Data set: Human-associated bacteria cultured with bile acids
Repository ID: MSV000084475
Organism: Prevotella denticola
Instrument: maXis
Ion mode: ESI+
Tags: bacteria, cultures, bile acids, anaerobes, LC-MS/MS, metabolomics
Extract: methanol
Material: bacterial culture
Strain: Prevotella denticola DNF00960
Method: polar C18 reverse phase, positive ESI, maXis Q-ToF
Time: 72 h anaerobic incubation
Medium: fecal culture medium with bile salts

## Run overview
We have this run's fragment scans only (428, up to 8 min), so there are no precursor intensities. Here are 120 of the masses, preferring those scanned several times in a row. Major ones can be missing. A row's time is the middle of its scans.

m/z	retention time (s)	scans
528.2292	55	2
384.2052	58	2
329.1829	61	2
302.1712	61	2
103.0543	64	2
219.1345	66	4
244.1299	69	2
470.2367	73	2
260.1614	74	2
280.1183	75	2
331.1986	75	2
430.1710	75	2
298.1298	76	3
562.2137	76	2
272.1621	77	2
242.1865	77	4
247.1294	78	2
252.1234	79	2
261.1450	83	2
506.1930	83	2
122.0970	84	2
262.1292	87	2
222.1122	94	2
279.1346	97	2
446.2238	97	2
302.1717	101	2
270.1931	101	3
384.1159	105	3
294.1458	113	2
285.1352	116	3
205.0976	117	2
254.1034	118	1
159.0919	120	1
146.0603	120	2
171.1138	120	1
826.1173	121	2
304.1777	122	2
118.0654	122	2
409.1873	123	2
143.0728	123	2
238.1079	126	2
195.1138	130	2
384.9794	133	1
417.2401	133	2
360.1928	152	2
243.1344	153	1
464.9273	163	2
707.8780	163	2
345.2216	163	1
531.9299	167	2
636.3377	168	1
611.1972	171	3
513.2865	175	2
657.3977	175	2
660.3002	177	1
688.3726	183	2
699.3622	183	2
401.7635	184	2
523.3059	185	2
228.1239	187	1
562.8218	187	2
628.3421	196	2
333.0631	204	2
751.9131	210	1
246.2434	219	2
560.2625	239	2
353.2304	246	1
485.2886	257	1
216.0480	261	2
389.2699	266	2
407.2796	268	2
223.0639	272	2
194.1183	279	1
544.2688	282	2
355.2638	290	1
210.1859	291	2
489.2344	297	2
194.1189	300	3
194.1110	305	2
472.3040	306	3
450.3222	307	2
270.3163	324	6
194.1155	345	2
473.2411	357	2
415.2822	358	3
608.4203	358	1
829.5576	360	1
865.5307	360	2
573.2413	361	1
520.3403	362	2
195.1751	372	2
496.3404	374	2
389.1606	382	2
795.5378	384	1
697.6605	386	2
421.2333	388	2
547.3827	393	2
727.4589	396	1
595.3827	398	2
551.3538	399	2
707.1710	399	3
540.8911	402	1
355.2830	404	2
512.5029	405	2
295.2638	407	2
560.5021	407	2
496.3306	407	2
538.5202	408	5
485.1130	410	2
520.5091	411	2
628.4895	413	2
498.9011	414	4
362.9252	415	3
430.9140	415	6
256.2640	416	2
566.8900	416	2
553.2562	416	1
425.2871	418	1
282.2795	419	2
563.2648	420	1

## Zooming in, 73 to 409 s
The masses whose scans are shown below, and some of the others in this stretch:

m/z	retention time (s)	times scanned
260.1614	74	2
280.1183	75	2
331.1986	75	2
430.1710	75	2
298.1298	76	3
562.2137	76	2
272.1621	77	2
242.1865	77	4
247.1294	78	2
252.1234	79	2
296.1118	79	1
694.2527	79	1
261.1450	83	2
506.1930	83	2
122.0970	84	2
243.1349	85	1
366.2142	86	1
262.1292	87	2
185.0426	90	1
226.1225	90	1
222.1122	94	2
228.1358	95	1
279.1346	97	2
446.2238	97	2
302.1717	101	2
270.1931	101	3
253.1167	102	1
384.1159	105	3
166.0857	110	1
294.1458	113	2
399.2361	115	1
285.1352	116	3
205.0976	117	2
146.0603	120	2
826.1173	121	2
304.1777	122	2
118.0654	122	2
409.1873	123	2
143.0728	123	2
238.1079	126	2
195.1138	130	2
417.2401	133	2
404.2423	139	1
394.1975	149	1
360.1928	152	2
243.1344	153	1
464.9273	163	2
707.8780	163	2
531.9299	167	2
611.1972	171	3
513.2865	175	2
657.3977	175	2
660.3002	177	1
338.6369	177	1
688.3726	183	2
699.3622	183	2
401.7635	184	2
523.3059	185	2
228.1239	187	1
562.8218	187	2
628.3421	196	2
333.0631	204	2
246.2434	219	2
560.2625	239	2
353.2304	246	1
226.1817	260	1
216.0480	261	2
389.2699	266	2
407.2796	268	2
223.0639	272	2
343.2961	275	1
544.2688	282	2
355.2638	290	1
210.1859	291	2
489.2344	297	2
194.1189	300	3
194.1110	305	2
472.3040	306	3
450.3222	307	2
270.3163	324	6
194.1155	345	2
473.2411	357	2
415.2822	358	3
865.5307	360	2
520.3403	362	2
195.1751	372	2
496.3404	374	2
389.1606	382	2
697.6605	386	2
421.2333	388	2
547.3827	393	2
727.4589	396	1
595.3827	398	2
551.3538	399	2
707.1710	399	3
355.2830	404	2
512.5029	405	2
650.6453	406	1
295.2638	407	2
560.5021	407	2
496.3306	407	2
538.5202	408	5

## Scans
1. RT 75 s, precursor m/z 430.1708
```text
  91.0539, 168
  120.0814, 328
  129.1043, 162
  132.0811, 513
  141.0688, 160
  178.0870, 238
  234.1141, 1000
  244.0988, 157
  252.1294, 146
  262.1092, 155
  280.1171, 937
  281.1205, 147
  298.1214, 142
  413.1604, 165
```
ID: Composition C19H28NO10+; not identified further. This scan alone may not settle the call.

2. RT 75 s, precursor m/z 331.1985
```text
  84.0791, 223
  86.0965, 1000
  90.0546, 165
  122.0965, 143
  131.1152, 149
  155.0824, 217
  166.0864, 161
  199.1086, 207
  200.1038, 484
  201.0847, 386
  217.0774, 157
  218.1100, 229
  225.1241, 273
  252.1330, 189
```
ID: Ion C14H27N4O5+, likely [M+H]+ of C14H26N4O5; structure open. This scan alone may not settle the call.
Peak assignments: 86.0965 = C5H12N+ | 90.0546 = C3H8NO2+ | 122.0965 = C8H12N+ | 155.0824 = C7H11N2O2+ | 166.0864 = C9H12NO2+ | 199.1086 = C9H15N2O3+ | 200.1038 = C8H14N3O3+ | 225.1241 = C11H17N2O3+ | 252.1330 = C12H18N3O3+

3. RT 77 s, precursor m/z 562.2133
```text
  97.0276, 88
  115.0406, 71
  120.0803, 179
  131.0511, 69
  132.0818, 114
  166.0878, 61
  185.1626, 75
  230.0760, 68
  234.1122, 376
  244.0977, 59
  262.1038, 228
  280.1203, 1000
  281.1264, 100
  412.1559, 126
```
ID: Tentative composition C24H36NO14+. This scan alone may not settle the call.

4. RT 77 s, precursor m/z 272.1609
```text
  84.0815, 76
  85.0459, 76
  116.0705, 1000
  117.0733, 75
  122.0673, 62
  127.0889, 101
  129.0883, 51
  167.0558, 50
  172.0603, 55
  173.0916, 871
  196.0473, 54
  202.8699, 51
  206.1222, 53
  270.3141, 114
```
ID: Tentatively Val-Gly-Pro, CC(C)C(N)C(=O)NCC(=O)N1CCCC1C(=O)O or a related isomer (C12H21N3O4, [M+H]+). Likely class: Carboxylic acids and derivatives.
Peak assignments: 84.0815 = C5H10N+ | 116.0705 = C5H10NO2+ | 172.0603 = C7H10NO4+ | 173.0916 = C7H13N2O3+ (C5H9NO lost)
Chance of each structure for C12H21N3O4 [M+H]+: Val-Gly-Pro, CC(C)C(N)C(=O)NCC(=O)N1CCCC1C(=O)O 40% | CC(C)(C)NC(=O)NCC(=O)N1CCCC1C(=O)O 4% | not listed 56%

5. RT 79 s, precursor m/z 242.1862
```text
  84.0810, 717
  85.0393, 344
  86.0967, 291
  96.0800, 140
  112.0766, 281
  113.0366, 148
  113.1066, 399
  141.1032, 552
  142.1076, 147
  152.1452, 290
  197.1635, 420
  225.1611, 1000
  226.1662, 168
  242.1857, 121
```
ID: Composition C12H24N3O2+; not identified further. This scan alone may not settle the call.

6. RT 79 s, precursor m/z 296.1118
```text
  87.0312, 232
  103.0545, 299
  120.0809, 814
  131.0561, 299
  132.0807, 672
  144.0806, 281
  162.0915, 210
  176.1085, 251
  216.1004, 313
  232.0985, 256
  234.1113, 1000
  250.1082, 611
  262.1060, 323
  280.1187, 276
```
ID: Tentatively 2-[[(1R)-1-carboxy-2-phenylethyl]amino]pentanedioic acid, O=C(O)CCC(NC(Cc1ccccc1)C(=O)O)C(=O)O or a related isomer (C14H17NO6, [M+H]+).
Peak assignments: 103.0545 = C8H7+ | 120.0809 = C8H10N+ | 132.0807 = C9H10N+ | 144.0806 = C10H10N+ | 162.0915 = C10H12NO+ | 234.1113 = C13H16NO3+ (CH2O3 lost) | 250.1082 = C13H16NO4+ (CH2O2 lost)
Chance of each structure for C14H17NO6 [M+H]+: 2-[[(1R)-1-carboxy-2-phenylethyl]amino]pentanedioic acid, O=C(O)CCC(NC(Cc1ccccc1)C(=O)O)C(=O)O 20% | not listed 80%

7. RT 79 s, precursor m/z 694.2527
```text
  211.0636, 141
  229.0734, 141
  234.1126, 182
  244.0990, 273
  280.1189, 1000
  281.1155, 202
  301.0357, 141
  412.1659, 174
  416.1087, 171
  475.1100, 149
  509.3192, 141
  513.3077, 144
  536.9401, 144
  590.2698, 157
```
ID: Tentative composition C29H44NO18+. This scan alone may not settle the call.
Peak assignments: 211.0636 = C13H9NO2+• | 229.0734 = C13H11NO3+• | 234.1126 = C13H16NO3+ | 280.1189 = C14H18NO5+ | 281.1155 = C18H17O3+ | 301.0357 = C15H9O7+ | 475.1100 = C19H23O14+

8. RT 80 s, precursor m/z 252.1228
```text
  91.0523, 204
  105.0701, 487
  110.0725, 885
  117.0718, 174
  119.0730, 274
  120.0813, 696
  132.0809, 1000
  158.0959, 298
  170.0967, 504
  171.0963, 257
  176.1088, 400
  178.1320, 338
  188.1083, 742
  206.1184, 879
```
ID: Ion C13H18NO4+, likely [M+H]+ of C13H17NO4; structure open. Likely class: Carboxylic acids and derivatives.
Peak assignments: 105.0701 = C8H9+ | 119.0730 = C8H9N+• | 120.0813 = C8H10N+ | 132.0809 = C9H10N+ | 158.0959 = C11H12N+ (C2H6O4 lost) | 170.0967 = C12H12N+ | 206.1184 = C12H16NO2+ (CH2O2 lost)
Chance of each structure for C13H17NO4 [M+H]+: O=C(O)C1CC(O)CN1CC(O)c1ccccc1 7% | O=C(O)C(Cc1ccccc1)NCC(O)C1CO1 (in silico) 3% | not listed 90%

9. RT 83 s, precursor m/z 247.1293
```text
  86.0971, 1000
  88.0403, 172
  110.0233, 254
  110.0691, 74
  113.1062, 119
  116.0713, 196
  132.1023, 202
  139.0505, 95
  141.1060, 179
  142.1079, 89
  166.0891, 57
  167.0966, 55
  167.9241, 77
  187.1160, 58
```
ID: Ion C10H19N2O5+, likely [M+H]+ of C10H18N2O5; structure open.
Peak assignments: 86.0971 = C5H12N+ | 88.0403 = C3H6NO2+ | 110.0233 = C5H4NO2+ | 116.0713 = C5H10NO2+ | 132.1023 = C6H14NO2+
Chance of each structure for C10H18N2O5 [M+H]+: aspartylleucine, CC(C)CC(NC(=O)C(N)CC(=O)O)C(=O)O 7% | Leu-Asp, CC(C)CC(N)C(=O)NC(CC(=O)O)C(=O)O 5% | Asp-Ile, CCC(C)C(NC(=O)C(N)CC(=O)O)C(=O)O 4% | not listed 84%

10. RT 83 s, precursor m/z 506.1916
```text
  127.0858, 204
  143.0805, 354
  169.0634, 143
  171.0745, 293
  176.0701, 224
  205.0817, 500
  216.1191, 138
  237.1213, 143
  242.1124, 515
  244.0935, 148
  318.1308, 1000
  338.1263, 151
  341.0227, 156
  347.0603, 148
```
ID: No annotation.

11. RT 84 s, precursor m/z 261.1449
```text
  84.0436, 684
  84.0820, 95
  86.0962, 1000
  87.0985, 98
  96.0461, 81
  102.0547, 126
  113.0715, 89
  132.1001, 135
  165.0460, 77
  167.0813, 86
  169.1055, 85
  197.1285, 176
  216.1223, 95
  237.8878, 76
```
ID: Ion C11H21N2O5+, likely [M+H]+ of C11H20N2O5; structure open. Likely class: Carboxylic acids and derivatives.
Peak assignments: 84.0436 = C4H6NO+ | 86.0962 = C5H12N+ | 102.0547 = C4H8NO2+ | 113.0715 = C5H9N2O+ | 167.0813 = C8H11N2O2+ | 197.1285 = C10H17N2O2+ (CH2O2 + H2O lost) | 216.1223 = C10H18NO4+ (CH3NO lost)
Chance of each structure for C11H20N2O5 [M+H]+: Glu-Leu, CC(C)CC(NC(=O)C(N)CCC(=O)O)C(=O)O 15% | gamma-Glu-Ile, CCC(C)C(NC(=O)CCC(N)C(=O)O)C(=O)O 12% | gamma-Glutamylleucine, CC(C)CC(NC(=O)CCC(N)C(=O)O)C(=O)O 4% | not listed 69%

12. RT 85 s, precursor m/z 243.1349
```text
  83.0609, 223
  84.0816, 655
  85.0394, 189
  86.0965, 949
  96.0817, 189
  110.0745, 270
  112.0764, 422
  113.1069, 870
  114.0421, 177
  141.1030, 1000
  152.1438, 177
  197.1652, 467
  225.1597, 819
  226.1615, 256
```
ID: Ion C11H19N2O4+, likely [M+H]+ of C11H18N2O4; structure open.
Peak assignments: 83.0609 = C4H7N2+ | 84.0816 = C5H10N+ | 85.0394 = C3H5N2O+ | 86.0965 = C5H12N+ | 96.0817 = C6H10N+ | 112.0764 = C6H10NO+ | 113.1069 = C6H13N2+ | 141.1030 = C7H13N2O+ | 152.1438 = C10H18N+ (CHNO4 lost)

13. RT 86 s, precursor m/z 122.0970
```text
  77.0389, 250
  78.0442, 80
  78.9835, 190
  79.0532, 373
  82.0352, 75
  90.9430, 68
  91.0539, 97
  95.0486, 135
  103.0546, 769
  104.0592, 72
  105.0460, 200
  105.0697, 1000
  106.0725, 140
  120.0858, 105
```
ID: Neutral losses: NH3 to 105.0697, C2H7N to 77.0389. Fragments with one fitting formula: 105.0697 C8H9+, 91.0539 C7H7+, 77.0389 C6H5+.

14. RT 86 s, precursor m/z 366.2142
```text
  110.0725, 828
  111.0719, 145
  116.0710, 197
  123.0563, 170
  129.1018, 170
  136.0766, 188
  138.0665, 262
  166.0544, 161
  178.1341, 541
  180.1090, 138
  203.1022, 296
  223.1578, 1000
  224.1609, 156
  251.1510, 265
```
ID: Tentative composition C17H28N5O4+.
Peak assignments: 116.0710 = C5H10NO2+ | 129.1018 = C6H13N2O+ | 136.0766 = C8H10NO+ | 138.0665 = C6H8N3O+ | 178.1341 = C10H16N3+ | 203.1022 = C8H15N2O4+ | 223.1578 = C13H21NO2+• | 251.1510 = C12H19N4O2+
Chance of each structure for C17H27N5O4 [M+H]+: CCC(C)C(NC(=O)C(N)Cc1cnc[nH]1)C(=O)N1CCCC1C(=O)O 21% | CC(C)CC(NC(=O)C(N)Cc1cnc[nH]1)C(=O)N1CCCC1C(=O)O 11% | CCC(C)C(N)C(=O)NC(Cc1cnc[nH]1)C(=O)N1CCCC1C(=O)O 11% | CC(C)CC(N)C(=O)NC(Cc1cnc[nH]1)C(=O)N1CCCC1C(=O)O 4% | not listed 53%

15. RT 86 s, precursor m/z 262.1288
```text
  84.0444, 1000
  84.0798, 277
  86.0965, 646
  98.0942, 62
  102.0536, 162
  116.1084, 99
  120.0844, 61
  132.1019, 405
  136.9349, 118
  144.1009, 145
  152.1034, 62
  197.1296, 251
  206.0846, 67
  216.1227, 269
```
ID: Ion C11H20NO6+, likely [M+H]+ of C11H19NO6; structure open. Likely class: Carboxylic acids and derivatives.
Peak assignments: 84.0444 = C4H6NO+ | 84.0798 = C5H10N+ | 86.0965 = C5H12N+ | 132.1019 = C6H14NO2+ | 144.1009 = C7H14NO2+ | 216.1227 = C10H18NO4+ (CH2O2 lost)

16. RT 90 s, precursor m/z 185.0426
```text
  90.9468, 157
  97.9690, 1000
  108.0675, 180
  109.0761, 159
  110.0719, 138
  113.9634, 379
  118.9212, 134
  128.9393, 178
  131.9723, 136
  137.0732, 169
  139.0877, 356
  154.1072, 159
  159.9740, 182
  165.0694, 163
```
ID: No confident match or formula.

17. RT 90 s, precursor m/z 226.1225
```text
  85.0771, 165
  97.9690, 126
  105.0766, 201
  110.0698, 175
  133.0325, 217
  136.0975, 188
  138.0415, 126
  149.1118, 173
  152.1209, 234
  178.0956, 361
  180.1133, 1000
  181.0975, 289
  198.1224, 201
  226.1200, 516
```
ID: Neutral losses: C2H2O3 to 152.1209. Fragments with one fitting formula: 136.0975 C5H14NO3+.

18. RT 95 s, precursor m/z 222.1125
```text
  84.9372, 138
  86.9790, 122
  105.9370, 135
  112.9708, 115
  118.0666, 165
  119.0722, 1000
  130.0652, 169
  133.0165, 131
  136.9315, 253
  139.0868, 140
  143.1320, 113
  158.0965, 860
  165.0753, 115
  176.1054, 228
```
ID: Ion C12H16NO3+, likely [M+H]+ of C12H15NO3; structure open.

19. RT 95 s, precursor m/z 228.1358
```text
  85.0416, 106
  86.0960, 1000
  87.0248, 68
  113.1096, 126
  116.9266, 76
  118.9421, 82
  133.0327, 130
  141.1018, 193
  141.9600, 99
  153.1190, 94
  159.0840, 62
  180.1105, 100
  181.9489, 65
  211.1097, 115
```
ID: [M+Na]+ of C13H19NO; best candidate, uncertain: CCN(CC)CCC(=O)c1ccccc1.
Peak assignments: 86.0960 = C5H12N+ | 211.1097 = C13H16NaO+ (NH3 lost)
Chance of each structure for C13H19NO [M+Na]+: CCN(CC)CCC(=O)c1ccccc1 54% | not listed 46%

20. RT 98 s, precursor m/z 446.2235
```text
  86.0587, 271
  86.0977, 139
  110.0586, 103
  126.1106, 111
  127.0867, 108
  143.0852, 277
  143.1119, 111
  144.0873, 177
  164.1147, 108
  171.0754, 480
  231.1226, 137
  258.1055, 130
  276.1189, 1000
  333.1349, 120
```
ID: Ion C18H32N5O8+, likely [M+H]+ of C18H31N5O8; structure open. This scan alone may not settle the call.
Peak assignments: 110.0586 = C4H6N4+• | 127.0867 = C6H11N2O+ | 143.0852 = C11H11+ | 231.1226 = C11H19O5+ | 276.1189 = C10H18N3O6+

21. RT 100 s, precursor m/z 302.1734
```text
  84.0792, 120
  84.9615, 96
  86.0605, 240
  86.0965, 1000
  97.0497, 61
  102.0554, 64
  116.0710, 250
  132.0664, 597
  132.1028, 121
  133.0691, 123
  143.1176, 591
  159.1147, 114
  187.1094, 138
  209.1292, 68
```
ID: Fragments with one fitting formula: 132.1028 C6H14NO2+, 132.0664 C5H10NO3+, 116.0710 C5H10NO2+, 102.0554 C4H8NO2+, 86.0965 C5H12N+, 86.0605 C4H8NO+.

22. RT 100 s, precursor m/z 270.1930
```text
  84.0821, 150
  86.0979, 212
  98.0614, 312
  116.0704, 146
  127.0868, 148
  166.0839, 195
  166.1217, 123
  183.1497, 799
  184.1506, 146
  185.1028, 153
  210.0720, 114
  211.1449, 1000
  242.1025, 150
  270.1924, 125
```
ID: Tentative composition C12H24N5O2+.
Peak assignments: 116.0704 = C5H10NO2+ | 127.0868 = C6H11N2O+ | 166.0839 = C7H10N4O+• | 166.1217 = C10H16NO+ | 183.1497 = C10H19N2O+ (C2H5N3O lost) | 185.1028 = C7H13N4O2+ (C5H11N lost) | 211.1449 = C11H19N2O2+ (CH5N3 lost) | 270.1924 = C12H24N5O2+ (precursor)
Chance of each structure for C12H23N5O2 [M+H]+: cyclo(L-Leu-Arg), CC(C)CC1NC(=O)C(CCCNC(=N)N)NC1=O 40% | not listed 60%

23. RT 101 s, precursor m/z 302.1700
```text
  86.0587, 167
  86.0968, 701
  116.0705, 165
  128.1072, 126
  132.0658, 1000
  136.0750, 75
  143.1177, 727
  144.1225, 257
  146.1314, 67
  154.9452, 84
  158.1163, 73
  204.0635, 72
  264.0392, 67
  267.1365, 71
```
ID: Ion C13H24N3O5+, likely [M+H]+ of C13H23N3O5; structure open. This scan alone may not settle the call.
Peak assignments: 86.0968 = C5H12N+ | 116.0705 = C5H10NO2+ | 128.1072 = C7H14NO+ | 132.0658 = C5H10NO3+ | 136.0750 = C8H10NO+ | 143.1177 = C7H15N2O+
Chance of each structure for C13H23N3O5 [M+H]+: CC(C)CC(NC(=O)CN)C(=O)N1CC(O)CC1C(=O)O 14% | CCC(C)C(NC(=O)CN)C(=O)N1CC(O)CC1C(=O)O (in silico) 3% | not listed 83%

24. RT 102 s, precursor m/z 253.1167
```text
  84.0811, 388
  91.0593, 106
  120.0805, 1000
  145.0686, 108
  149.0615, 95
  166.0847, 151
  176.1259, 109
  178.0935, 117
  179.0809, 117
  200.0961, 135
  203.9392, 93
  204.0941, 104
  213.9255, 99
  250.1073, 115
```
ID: Ion C12H17N2O4+, likely [M+H]+ of C12H16N2O4; structure open. This scan alone may not settle the call.
Peak assignments: 84.0811 = C5H10N+ | 120.0805 = C8H10N+ | 179.0809 = C9H11N2O2+ (C3H6O2 lost)

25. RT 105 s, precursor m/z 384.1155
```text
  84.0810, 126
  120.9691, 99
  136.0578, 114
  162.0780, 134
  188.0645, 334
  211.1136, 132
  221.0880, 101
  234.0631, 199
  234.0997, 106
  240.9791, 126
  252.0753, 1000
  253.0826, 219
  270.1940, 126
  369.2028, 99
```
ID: [M+H]+ of C14H17N5O8; best candidate, uncertain: S-N6-succinyladenosine, O=C(O)CC(Nc1ncnc2c1ncn2C1OC(CO)C(O)C1O)C(=O)O.
Peak assignments: 84.0810 = C5H10N+ | 162.0780 = C7H8N5+ | 221.0880 = C6H13N4O5+ | 234.0631 = C9H8N5O3+ | 252.0753 = C11H12N2O5+• | 253.0826 = C11H13N2O5+
Chance of each structure for C14H17N5O8 [M+H]+: S-N6-succinyladenosine, O=C(O)CC(Nc1ncnc2c1ncn2C1OC(CO)C(O)C1O)C(=O)O 53% | Nc1nc2c(c(=O)[nH]1)n(CC=CC(=O)O)c(=O)n2C1OC(CO)C(O)C1O 8% | not listed 39%

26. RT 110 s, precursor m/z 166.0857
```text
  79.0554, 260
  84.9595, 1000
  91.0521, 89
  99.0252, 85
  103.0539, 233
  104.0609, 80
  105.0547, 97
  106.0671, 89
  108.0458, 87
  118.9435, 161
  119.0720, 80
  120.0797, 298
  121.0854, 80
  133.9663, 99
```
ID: Composition C9H12NO2+; not identified further. This scan alone may not settle the call. Some main peaks are unassigned, so the spectrum may be mixed.

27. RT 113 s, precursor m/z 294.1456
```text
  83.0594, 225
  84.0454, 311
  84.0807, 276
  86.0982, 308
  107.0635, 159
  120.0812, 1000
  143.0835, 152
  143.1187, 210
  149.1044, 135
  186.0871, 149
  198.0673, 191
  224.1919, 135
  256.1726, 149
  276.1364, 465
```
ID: Ion C14H20N3O4+, likely [M+H]+ of C14H19N3O4; structure open. This scan alone may not settle the call.
Peak assignments: 83.0594 = C4H7N2+ | 84.0454 = C4H6NO+ | 84.0807 = C5H10N+ | 120.0812 = C8H10N+ | 143.1187 = C7H15N2O+ | 186.0871 = C7H12N3O3+
Chance of each structure for C14H19N3O4 [M+H]+: Gln-Phe, NC(=O)CCC(N)C(=O)NC(Cc1ccccc1)C(=O)O 19% | NC(=O)C(Cc1ccccc1)NC(=O)CCC(N)C(=O)O 3% | not listed 78%

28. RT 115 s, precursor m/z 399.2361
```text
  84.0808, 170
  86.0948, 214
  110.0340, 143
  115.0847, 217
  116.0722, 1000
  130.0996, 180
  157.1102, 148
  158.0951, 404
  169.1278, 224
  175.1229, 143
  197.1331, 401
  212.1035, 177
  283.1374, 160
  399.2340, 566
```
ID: Composition C17H31N6O5+; not identified further. This scan alone may not settle the call.

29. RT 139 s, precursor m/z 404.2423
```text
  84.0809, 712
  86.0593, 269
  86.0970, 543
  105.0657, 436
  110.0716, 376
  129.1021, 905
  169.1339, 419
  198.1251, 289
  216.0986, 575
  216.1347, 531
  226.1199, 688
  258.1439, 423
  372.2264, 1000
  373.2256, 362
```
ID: Fragments with one fitting formula: 169.1339 C9H17N2O+, 105.0657 C3H9N2O2+, 86.0970 C5H12N+, 86.0593 C4H8NO+, 84.0809 C5H10N+.

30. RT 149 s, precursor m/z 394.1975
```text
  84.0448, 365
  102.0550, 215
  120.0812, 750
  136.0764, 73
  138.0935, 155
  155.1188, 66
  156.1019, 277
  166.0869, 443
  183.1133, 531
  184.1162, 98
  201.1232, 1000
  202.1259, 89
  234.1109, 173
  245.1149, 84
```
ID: Formula C19H27N3O6, ion [M+H]+. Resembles Glu-Val-Phe (CC(C)C(NC(=O)C(N)CCC(=O)O)C(=O)NC(Cc1ccccc1)C(=O)O) but not peak for peak; possibly an isomer. Belongs to Organic Polymers / Polypeptides.
Peak assignments: 84.0448 = C4H6NO+ | 102.0550 = C4H8NO2+ | 120.0812 = C8H10N+ | 136.0764 = C8H10NO+ | 155.1188 = C8H15N2O+ | 156.1019 = C8H14NO2+ | 166.0869 = C9H12NO2+ | 183.1133 = C9H15N2O2+ | 201.1232 = C9H17N2O3+

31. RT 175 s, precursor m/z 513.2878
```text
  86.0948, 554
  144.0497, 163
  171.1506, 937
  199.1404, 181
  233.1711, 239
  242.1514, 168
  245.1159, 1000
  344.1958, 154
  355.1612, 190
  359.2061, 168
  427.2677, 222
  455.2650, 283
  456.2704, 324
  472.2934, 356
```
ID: Unknown.

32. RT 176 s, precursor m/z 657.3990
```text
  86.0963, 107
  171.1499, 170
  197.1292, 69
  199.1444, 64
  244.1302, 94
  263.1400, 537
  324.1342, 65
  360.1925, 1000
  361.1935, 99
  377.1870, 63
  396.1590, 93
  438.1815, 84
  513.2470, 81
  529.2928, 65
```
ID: Tentative composition C34H53N6O7+.
Peak assignments: 86.0963 = C5H12N+ | 171.1499 = C9H19N2O+ | 197.1292 = C10H17N2O2+ | 199.1444 = C10H19N2O2+ | 244.1302 = C10H18N3O4+ | 263.1400 = C14H19N2O3+ | 324.1342 = C18H18N3O3+ | 360.1925 = C19H26N3O4+ | 377.1870 = C23H25N2O3+ | 513.2470 = C25H33N6O6+ | 529.2928 = C29H41N2O7+
Chance of each structure for C34H52N6O7 [M+H]+: CC(C)C(N)C(=O)NC(C(=O)NC(C(=O)N1CCCC1C(=O)N1CCCC1C(=O)NC(Cc1ccccc1)C(=O)O)C(C)C)C(C)C 23% | not listed 77%

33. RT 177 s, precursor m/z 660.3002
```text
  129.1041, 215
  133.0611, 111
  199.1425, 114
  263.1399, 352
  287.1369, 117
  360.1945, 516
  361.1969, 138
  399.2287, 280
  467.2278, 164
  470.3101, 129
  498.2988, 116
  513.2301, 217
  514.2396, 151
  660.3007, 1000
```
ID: Ion C33H43N5NaO8+, likely [M+Na]+ of C33H43N5O8; structure open. Another ion of the same compound would help confirm this.
Peak assignments: 133.0611 = C4H9N2O3+ | 199.1425 = C8H20N2NaO2+ | 287.1369 = C14H20N2NaO3+ | 660.3007 = C33H43N5NaO8+ (precursor)

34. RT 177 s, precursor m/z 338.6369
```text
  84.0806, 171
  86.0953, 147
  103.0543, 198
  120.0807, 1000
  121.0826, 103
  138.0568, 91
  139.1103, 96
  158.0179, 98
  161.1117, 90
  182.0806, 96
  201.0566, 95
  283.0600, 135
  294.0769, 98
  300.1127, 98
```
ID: Fragments with one fitting formula: 120.0807 C8H10N+, 103.0543 C8H7+, 84.0806 C5H10N+.

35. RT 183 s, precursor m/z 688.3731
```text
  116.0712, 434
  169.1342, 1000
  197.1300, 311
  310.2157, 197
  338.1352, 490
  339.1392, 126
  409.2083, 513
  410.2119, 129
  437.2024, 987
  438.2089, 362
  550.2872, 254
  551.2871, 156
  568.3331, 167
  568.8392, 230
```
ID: Fragments with one fitting formula: 169.1342 C9H17N2O+, 116.0712 C5H10NO2+.

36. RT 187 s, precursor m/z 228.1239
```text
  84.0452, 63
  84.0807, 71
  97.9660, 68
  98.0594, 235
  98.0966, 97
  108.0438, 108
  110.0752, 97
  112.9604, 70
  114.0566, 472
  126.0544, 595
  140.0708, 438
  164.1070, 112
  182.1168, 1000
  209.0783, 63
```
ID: Ion C11H18NO4+, likely [M+H]+ of C11H17NO4; structure open. Likely class: Carboxylic acids and derivatives.
Peak assignments: 84.0452 = C4H6NO+ | 84.0807 = C5H10N+ | 98.0594 = C5H8NO+ | 98.0966 = C6H12N+ | 108.0438 = C6H6NO+ | 126.0544 = C6H8NO2+ | 140.0708 = C7H10NO2+ (C4H8O2 lost) | 164.1070 = C10H14NO+ (CH2O2 + H2O lost) | 182.1168 = C10H16NO2+ (CH2O2 lost)

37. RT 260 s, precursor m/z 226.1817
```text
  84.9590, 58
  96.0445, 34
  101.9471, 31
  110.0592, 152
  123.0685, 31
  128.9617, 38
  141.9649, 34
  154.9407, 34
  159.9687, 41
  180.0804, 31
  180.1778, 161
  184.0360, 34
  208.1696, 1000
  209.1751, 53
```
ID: Composition C13H24NO2+; not identified further. This scan alone may not settle the call.
Peak assignments: 110.0592 = C6H8NO+ | 208.1696 = C13H22NO+ (H2O lost)

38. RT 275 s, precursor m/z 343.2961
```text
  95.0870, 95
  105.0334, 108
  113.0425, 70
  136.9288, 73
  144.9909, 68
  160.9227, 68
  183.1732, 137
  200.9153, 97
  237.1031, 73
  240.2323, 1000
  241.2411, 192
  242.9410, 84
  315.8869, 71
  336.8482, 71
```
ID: Composition C19H39N2O3+; not identified further. Likely class: Carboxylic acids and derivatives.
Peak assignments: 105.0334 = C7H5O+ | 183.1732 = C12H23O+ | 240.2323 = C15H30NO+

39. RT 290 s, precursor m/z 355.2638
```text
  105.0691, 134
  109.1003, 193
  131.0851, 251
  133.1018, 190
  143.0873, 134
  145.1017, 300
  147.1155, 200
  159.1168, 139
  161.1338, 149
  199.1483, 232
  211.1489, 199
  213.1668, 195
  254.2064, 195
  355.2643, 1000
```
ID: Composition C24H35O2+; not identified further.
Peak assignments: 105.0691 = C8H9+ | 109.1003 = C8H13+ | 131.0851 = C10H11+ | 133.1018 = C10H13+ | 145.1017 = C11H13+ | 159.1168 = C12H15+ | 199.1483 = C15H19+ | 211.1489 = C16H19+ | 355.2643 = C24H35O2+ (precursor)

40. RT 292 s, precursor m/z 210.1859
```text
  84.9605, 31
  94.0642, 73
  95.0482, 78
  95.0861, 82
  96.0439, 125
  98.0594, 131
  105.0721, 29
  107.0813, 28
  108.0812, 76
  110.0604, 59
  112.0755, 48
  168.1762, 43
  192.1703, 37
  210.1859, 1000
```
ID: Composition C13H24NO+; not identified further.
Peak assignments: 94.0642 = C6H8N+ | 95.0482 = C6H7O+ | 95.0861 = C7H11+ | 96.0439 = C5H6NO+ | 98.0594 = C5H8NO+ | 108.0812 = C7H10N+ | 110.0604 = C6H8NO+ | 112.0755 = C6H10NO+ (C7H14 lost) | 210.1859 = C13H24NO+ (precursor)

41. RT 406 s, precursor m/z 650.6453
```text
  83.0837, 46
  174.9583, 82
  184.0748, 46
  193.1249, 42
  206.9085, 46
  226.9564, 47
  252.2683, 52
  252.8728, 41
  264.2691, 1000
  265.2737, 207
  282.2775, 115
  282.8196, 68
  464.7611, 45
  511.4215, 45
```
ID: Lipid: Cer 18:1;O2/24:0 (C42H83NO3, [M+H]+).
Peak assignments: 252.2683 = C17H34N+ | 264.2691 = C18H34N+ | 282.2775 = C18H36NO+

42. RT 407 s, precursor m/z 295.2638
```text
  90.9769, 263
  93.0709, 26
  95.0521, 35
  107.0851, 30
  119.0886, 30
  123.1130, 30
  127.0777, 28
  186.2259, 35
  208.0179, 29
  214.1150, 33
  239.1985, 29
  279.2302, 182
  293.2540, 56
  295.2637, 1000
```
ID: Fragments with one fitting formula: 107.0851 C8H11+.

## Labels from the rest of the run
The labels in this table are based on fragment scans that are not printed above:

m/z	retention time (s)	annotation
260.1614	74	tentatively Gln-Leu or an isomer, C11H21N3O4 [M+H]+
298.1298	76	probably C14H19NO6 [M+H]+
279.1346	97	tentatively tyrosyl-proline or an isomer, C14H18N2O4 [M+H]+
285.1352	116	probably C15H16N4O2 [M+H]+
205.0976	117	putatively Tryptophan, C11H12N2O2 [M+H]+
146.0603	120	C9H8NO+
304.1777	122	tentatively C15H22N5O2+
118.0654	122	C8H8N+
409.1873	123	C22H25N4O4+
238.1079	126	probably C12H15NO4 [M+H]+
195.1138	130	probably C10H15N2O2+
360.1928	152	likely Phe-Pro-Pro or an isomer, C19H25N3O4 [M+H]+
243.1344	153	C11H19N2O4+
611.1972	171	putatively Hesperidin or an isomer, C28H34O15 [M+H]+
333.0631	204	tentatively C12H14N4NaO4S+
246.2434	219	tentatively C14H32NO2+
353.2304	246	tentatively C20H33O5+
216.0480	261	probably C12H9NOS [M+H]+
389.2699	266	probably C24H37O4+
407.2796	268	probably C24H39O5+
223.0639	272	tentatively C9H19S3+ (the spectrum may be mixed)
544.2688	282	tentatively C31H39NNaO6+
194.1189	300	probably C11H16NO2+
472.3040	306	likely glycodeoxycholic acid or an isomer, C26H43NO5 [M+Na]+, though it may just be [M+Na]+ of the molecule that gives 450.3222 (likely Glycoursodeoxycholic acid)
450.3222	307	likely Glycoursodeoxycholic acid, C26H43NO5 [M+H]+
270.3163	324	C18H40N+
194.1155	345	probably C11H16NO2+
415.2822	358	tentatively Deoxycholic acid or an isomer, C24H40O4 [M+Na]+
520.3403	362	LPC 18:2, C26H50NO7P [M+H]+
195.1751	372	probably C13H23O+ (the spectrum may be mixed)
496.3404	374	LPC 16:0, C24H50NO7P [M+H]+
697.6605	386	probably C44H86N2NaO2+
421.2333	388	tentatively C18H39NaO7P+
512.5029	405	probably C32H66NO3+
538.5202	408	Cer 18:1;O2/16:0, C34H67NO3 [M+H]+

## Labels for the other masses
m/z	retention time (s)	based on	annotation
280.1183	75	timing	probably [M+H-H2O]+ of the molecule that gives 298.1298 (C14H19NO6)
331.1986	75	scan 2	probably C14H26N4O5 [M+H]+
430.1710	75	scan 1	probably C19H28NO10+
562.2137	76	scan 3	tentatively C24H36NO14+
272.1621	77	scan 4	tentatively Val-Gly-Pro or an isomer, C12H21N3O4 [M+H]+
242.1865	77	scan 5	probably C12H24N3O2+
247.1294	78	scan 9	probably C10H18N2O5 [M+H]+
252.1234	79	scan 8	probably C13H17NO4 [M+H]+
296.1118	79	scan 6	tentatively 2-[[(1R)-1-carboxy-2-phenylethyl]amino]pentanedioic acid or an isomer, C14H17NO6 [M+H]+
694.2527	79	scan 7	tentatively C29H44NO18+
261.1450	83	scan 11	probably C11H20N2O5 [M+H]+
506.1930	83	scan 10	unlabelled
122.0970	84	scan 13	unlabelled
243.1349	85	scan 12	probably C11H18N2O4 [M+H]+
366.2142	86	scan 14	tentatively C17H28N5O4+
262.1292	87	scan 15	probably C11H19NO6 [M+H]+
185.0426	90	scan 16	unlabelled
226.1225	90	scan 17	unlabelled
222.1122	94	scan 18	probably C12H15NO3 [M+H]+
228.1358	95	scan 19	tentatively CCN(CC)CCC(=O)c1ccccc1, C13H19NO [M+Na]+
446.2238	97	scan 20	probably C18H31N5O8 [M+H]+
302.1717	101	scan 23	probably C13H23N3O5 [M+H]+
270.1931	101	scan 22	tentatively C12H24N5O2+
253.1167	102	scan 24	probably C12H16N2O4 [M+H]+
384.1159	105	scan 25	tentatively S-N6-succinyladenosine, C14H17N5O8 [M+H]+
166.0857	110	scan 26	probably C9H12NO2+ (the spectrum may be mixed)
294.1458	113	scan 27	probably C14H19N3O4 [M+H]+
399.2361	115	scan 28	probably C17H31N6O5+
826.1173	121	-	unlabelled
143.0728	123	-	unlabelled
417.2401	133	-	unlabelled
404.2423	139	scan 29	unlabelled
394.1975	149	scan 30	tentatively Glu-Val-Phe or an isomer, C19H27N3O6 [M+H]+
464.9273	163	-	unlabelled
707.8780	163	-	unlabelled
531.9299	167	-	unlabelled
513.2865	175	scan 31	unlabelled
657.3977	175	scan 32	tentatively C34H53N6O7+
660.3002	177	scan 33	probably C33H43N5O8 [M+Na]+
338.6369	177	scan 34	unlabelled
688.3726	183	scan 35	unlabelled
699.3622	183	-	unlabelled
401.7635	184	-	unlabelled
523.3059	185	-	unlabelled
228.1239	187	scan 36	probably C11H17NO4 [M+H]+
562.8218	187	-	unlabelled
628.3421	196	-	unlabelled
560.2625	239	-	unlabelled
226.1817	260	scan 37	probably C13H24NO2+
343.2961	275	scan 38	C19H39N2O3+
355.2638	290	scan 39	C24H35O2+
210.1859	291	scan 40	C13H24NO+
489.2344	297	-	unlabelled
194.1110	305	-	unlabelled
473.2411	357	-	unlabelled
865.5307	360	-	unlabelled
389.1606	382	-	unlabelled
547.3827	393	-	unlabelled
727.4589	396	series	probably an ethoxylated polymer, one of a series 44.026 Da apart in neutral mass
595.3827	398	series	probably an ethoxylated polymer, one of a series 44.026 Da apart in neutral mass
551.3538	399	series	probably an ethoxylated polymer, one of a series 44.026 Da apart in neutral mass
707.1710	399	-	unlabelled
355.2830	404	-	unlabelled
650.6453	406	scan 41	Cer 18:1;O2/24:0, C42H83NO3 [M+H]+
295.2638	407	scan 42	unlabelled
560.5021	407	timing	probably [M+Na]+ of the molecule that gives 538.5202 (Cer 18:1;O2/16:0)
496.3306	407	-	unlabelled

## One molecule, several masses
- At 76 s, 2 masses probably come from one molecule, C14H19NO6: 298.1298 [M+H]+ and 280.1183 [M+H-H2O]+.
- At 408 s, 2 masses probably come from one molecule, Cer 18:1;O2/16:0 (C34H67NO3): 538.5202 [M+H]+ and 560.5021 [M+Na]+.